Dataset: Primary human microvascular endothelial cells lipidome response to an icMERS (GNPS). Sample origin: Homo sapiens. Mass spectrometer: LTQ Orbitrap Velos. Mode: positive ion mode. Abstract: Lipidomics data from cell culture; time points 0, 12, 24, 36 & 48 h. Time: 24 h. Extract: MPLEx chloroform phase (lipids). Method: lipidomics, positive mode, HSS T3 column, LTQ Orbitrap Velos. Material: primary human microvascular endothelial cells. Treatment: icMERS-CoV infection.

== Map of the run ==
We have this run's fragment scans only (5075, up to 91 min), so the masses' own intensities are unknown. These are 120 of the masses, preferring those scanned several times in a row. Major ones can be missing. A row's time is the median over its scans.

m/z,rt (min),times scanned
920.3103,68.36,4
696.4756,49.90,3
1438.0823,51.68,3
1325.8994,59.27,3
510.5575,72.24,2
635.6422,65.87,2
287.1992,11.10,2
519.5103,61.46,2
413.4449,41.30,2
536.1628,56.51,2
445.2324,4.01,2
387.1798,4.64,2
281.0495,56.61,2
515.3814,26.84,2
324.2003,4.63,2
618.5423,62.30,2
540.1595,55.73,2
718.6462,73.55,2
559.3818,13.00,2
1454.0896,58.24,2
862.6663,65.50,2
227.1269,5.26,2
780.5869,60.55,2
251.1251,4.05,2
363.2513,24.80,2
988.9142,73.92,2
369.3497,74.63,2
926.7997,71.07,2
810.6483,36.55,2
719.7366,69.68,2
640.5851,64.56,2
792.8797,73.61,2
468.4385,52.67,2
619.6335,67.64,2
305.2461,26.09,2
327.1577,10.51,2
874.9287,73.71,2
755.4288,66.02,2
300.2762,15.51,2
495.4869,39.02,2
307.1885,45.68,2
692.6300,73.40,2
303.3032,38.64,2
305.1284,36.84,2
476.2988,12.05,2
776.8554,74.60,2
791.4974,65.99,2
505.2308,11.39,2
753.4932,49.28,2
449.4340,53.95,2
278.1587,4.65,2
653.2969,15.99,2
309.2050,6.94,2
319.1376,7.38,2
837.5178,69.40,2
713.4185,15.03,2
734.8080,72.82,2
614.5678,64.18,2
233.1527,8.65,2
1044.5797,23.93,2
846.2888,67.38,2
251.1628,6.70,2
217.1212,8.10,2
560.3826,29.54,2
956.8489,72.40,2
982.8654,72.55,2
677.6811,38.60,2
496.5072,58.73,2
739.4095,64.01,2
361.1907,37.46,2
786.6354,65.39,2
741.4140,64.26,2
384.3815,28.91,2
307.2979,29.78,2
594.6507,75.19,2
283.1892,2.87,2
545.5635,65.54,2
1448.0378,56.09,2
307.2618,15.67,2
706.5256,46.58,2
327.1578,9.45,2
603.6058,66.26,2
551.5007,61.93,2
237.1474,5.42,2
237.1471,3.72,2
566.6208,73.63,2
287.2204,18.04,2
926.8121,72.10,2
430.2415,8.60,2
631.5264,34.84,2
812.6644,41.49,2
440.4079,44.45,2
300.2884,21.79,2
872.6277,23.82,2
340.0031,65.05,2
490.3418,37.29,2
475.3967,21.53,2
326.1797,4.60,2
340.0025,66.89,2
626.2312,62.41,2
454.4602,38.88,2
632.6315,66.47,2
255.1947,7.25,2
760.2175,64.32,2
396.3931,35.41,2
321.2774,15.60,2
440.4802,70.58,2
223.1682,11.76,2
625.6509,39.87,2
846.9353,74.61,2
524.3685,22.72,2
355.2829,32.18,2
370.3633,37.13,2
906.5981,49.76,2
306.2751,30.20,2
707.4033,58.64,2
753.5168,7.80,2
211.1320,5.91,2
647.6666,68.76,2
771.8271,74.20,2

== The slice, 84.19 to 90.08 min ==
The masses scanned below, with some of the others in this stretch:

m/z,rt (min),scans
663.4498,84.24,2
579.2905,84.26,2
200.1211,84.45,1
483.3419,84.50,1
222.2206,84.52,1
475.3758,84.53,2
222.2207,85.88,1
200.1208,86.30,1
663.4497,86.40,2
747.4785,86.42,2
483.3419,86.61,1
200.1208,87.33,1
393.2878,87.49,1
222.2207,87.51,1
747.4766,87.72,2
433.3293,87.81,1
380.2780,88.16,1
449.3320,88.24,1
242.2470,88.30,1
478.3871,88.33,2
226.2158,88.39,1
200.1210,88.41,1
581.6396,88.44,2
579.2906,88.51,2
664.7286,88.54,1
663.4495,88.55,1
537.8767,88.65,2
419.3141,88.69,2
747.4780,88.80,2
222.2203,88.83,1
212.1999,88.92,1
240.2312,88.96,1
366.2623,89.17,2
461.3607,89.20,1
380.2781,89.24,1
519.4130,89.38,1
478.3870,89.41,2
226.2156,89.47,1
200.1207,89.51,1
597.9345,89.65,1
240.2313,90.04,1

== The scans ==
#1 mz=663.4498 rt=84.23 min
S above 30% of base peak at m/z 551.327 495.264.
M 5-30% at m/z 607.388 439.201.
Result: [M+H]+, C42H63O4P, CC(C)(C)c1ccc(OP(=O)(Oc2ccc(C(C)(C)C)cc2C(C)(C)C)Oc2ccc(C(C)(C)C)cc2C(C)(C)C)c(C(C)(C)C)c1, Tris(2,4-di-tert-butylphenyl)phosphate [level 2] No standard was run, so an isomer is possible. Belongs to Organic acids and derivatives / Organic phosphoric acids and derivatives.
Peak assignments: 607.388 C38H56O4P+ (C4H8 lost); 551.327 C34H48O4P+; 495.264 C30H40O4P+; 439.201 C26H32O4P+

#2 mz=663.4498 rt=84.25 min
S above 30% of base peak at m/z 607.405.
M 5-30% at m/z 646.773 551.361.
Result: Composition C42H64O4P+; not identified further. This scan alone may not settle the call.

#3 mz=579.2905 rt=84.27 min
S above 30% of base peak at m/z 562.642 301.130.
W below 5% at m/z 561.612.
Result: Best ion formula, uncertain: C32H44NaO8+. This scan alone may not settle the call.

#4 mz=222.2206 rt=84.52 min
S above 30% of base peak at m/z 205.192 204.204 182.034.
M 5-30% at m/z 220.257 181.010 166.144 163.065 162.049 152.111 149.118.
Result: Best ion formula, uncertain: C15H28N+. Much of the strong signal is not assigned to this ion.

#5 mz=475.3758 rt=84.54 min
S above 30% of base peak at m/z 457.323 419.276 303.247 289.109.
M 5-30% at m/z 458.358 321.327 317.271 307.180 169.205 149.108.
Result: Best ion formula, uncertain: C30H51O4+. This scan alone may not settle the call. Much of the strong signal is not assigned to this ion.

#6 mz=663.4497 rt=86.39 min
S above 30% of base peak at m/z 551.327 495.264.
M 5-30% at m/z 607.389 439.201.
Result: Neutral formula C42H63O4P ([M+H]+); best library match Tris(2,4-di-tert-butylphenyl)phosphate, SMILES CC(C)(C)c1ccc(OP(=O)(Oc2ccc(C(C)(C)C)cc2C(C)(C)C)Oc2ccc(C(C)(C)C)cc2C(C)(C)C)c(C(C)(C)C)c1. Belongs to Organic phosphoric acids and derivatives.
Peak assignments: 607.389 C38H56O4P+ (C4H8 lost); 551.327 C34H48O4P+; 495.264 C30H40O4P+; 439.201 C26H32O4P+

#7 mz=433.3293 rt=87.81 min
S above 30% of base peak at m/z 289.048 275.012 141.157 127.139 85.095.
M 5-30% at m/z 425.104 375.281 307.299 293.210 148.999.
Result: Best ion formula, uncertain: C27H45O4+. Much of the strong signal is not assigned to this ion.

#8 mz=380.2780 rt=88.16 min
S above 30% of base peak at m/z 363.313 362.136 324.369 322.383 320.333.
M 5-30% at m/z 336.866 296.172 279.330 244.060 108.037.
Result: Best ion formula, uncertain: C22H38NO4+. This scan alone may not settle the call. Much of the strong signal is not assigned to this ion.

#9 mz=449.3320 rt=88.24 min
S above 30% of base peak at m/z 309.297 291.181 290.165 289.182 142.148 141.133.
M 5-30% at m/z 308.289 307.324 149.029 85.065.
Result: Small ions: 85.065 C5H9O+.

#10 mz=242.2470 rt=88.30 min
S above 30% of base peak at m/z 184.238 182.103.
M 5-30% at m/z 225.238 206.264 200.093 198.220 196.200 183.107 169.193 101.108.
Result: Best ion formula, uncertain: C15H32NO+. This scan alone may not settle the call. Much of the strong signal is not assigned to this ion.

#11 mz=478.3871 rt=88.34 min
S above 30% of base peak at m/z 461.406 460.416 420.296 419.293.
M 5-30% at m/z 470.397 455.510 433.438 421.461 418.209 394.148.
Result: Best ion formula, uncertain: C29H52NO4+. This scan alone may not settle the call. Much of the strong signal is not assigned to this ion.

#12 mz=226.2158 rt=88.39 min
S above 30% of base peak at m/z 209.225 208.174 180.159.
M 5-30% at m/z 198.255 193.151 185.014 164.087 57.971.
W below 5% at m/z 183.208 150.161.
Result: Best ion formula, uncertain: C14H28NO+. Another ion of the same compound would help confirm this. Much of the strong signal is not assigned to this ion.

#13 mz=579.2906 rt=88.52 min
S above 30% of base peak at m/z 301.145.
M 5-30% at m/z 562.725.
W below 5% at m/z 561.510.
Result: Best ion formula, uncertain: C32H44NaO8+. This scan alone may not settle the call.

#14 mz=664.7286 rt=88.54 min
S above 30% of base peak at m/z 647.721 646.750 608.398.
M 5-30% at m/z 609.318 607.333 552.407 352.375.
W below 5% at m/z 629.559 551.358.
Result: Reads as inorganic or metal-containing ion. (p = 0.80)

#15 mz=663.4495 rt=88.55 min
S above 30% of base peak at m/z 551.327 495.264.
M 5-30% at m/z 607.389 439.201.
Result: Level 2: Tris(2,4-di-tert-butylphenyl)phosphate | C42H63O4P | [M+H]+ | CC(C)(C)c1ccc(OP(=O)(Oc2ccc(C(C)(C)C)cc2C(C)(C)C)Oc2ccc(C(C)(C)C)cc2C(C)(C)C)c(C(C)(C)C)c1. Compound class: Organic acids and derivatives > Organic phosphoric acids and derivatives.
Peak assignments: 607.389 C38H56O4P+ (C4H8 lost); 551.327 C34H48O4P+; 495.264 C30H40O4P+; 439.201 C26H32O4P+

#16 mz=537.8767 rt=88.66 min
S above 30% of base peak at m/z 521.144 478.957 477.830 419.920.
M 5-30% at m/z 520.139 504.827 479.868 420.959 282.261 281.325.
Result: Reads as inorganic or metal-containing ion. This scan alone may not settle the call. (p = 0.78)

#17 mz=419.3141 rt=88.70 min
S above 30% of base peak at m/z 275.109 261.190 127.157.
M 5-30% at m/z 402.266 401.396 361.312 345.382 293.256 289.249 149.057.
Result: Best ion formula, uncertain: C26H43O4+. This scan alone may not settle the call. Much of the strong signal is not assigned to this ion.

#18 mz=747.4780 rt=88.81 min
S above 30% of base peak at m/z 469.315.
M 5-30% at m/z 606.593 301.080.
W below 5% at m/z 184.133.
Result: Best ion formula, uncertain: C44H68NaO8+. This scan alone may not settle the call. (p = 0.69).
Peak assignments: 469.315 C26H45O7+

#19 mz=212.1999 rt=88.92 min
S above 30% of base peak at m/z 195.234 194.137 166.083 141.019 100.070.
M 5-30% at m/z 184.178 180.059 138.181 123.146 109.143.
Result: Best ion formula, uncertain: C13H26NO+. Much of the strong signal is not assigned to this ion.

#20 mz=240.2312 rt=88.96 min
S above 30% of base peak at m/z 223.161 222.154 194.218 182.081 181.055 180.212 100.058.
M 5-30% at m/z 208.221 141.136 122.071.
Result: Best ion formula, uncertain: C15H30NO+. Much of the strong signal is not assigned to this ion.

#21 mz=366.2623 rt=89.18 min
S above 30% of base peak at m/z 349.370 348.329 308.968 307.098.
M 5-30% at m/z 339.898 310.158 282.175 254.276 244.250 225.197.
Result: Best ion formula, uncertain: C21H36NO4+. This scan alone may not settle the call. Much of the strong signal is not assigned to this ion.

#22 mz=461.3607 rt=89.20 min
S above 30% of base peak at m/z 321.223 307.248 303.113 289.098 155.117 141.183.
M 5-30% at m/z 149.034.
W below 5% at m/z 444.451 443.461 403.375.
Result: Best ion formula, uncertain: C29H49O4+. Another ion of the same compound would help confirm this. Much of the strong signal is not assigned to this ion.

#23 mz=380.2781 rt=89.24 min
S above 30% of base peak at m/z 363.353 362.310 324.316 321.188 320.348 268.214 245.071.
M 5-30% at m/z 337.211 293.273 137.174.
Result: Best ion formula, uncertain: C22H38NO4+. Much of the strong signal is not assigned to this ion.

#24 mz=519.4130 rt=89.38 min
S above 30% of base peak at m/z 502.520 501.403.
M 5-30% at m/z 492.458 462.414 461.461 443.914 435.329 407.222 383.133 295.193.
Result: Best ion formula, uncertain: C31H55N2O4+.

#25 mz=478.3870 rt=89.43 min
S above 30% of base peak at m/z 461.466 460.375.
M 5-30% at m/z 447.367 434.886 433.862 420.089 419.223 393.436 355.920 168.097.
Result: Best ion formula, uncertain: C29H52NO4+.

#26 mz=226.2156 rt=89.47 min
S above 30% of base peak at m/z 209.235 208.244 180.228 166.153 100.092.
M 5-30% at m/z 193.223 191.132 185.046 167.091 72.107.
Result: Best ion formula, uncertain: C14H28NO+. This scan alone may not settle the call. Much of the strong signal is not assigned to this ion.

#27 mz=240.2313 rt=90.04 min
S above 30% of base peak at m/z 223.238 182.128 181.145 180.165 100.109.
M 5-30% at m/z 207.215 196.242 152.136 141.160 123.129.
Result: Best ion formula, uncertain: C15H30NO+. Much of the strong signal is not assigned to this ion.

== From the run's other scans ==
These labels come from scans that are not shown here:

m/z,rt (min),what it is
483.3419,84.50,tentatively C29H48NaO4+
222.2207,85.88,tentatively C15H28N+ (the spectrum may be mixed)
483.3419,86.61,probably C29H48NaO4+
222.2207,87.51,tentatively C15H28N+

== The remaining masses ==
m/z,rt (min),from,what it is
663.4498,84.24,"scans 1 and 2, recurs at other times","putatively Tris(2,4-di-tert-butylphenyl)phosphate, C42H63O4P [M+H]+, usually a lab contaminant (perhaps background, or a peak's tail)"
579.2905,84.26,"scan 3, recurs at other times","tentatively C32H44NaO8+ (perhaps background, or a peak's tail)"
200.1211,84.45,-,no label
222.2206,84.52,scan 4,tentatively C15H28N+ (the spectrum may be mixed)
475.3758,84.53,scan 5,tentatively C30H51O4+ (the spectrum may be mixed)
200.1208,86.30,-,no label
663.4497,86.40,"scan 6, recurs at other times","putatively Tris(2,4-di-tert-butylphenyl)phosphate, C42H63O4P [M+H]+, usually a lab contaminant (perhaps background, or a peak's tail)"
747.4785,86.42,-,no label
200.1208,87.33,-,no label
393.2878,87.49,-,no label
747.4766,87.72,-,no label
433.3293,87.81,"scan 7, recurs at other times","tentatively C27H45O4+ (the spectrum may be mixed) (perhaps background, or a peak's tail)"
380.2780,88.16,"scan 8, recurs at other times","tentatively C22H38NO4+ (the spectrum may be mixed) (perhaps background, or a peak's tail)"
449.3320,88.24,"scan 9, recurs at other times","no label (perhaps background, or a peak's tail)"
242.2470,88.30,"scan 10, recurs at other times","tentatively C15H32NO+ (the spectrum may be mixed) (perhaps background, or a peak's tail)"
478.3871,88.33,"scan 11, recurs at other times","tentatively C29H52NO4+ (the spectrum may be mixed) (perhaps background, or a peak's tail)"
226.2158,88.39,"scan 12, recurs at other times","tentatively C14H28NO+ (the spectrum may be mixed) (perhaps background, or a peak's tail)"
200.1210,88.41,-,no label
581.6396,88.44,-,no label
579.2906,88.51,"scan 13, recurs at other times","tentatively C32H44NaO8+ (perhaps background, or a peak's tail)"
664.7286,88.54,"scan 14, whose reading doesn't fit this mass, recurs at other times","no label (perhaps background, or a peak's tail)"
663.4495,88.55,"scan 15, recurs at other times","putatively Tris(2,4-di-tert-butylphenyl)phosphate, C42H63O4P [M+H]+, usually a lab contaminant (perhaps background, or a peak's tail)"
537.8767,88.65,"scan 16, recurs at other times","probably an inorganic or metal-containing ion (perhaps background, or a peak's tail)"
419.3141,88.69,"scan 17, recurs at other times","tentatively C26H43O4+ (the spectrum may be mixed) (perhaps background, or a peak's tail)"
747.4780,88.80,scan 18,tentatively C44H68NaO8+
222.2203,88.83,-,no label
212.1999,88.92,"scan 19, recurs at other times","tentatively C13H26NO+ (the spectrum may be mixed) (perhaps background, or a peak's tail)"
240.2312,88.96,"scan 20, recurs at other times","tentatively C15H30NO+ (the spectrum may be mixed) (perhaps background, or a peak's tail)"
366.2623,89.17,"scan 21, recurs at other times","tentatively C21H36NO4+ (the spectrum may be mixed) (perhaps background, or a peak's tail)"
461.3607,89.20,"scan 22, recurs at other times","tentatively C29H49O4+ (the spectrum may be mixed) (perhaps background, or a peak's tail)"
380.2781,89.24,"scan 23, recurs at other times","tentatively C22H38NO4+ (the spectrum may be mixed) (perhaps background, or a peak's tail)"
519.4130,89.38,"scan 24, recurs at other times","tentatively C31H55N2O4+ (perhaps background, or a peak's tail)"
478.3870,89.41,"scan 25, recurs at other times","tentatively C29H52NO4+ (perhaps background, or a peak's tail)"
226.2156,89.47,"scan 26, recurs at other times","tentatively C14H28NO+ (the spectrum may be mixed) (perhaps background, or a peak's tail)"
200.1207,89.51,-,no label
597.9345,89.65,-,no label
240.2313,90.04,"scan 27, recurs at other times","tentatively C15H30NO+ (the spectrum may be mixed) (perhaps background, or a peak's tail)"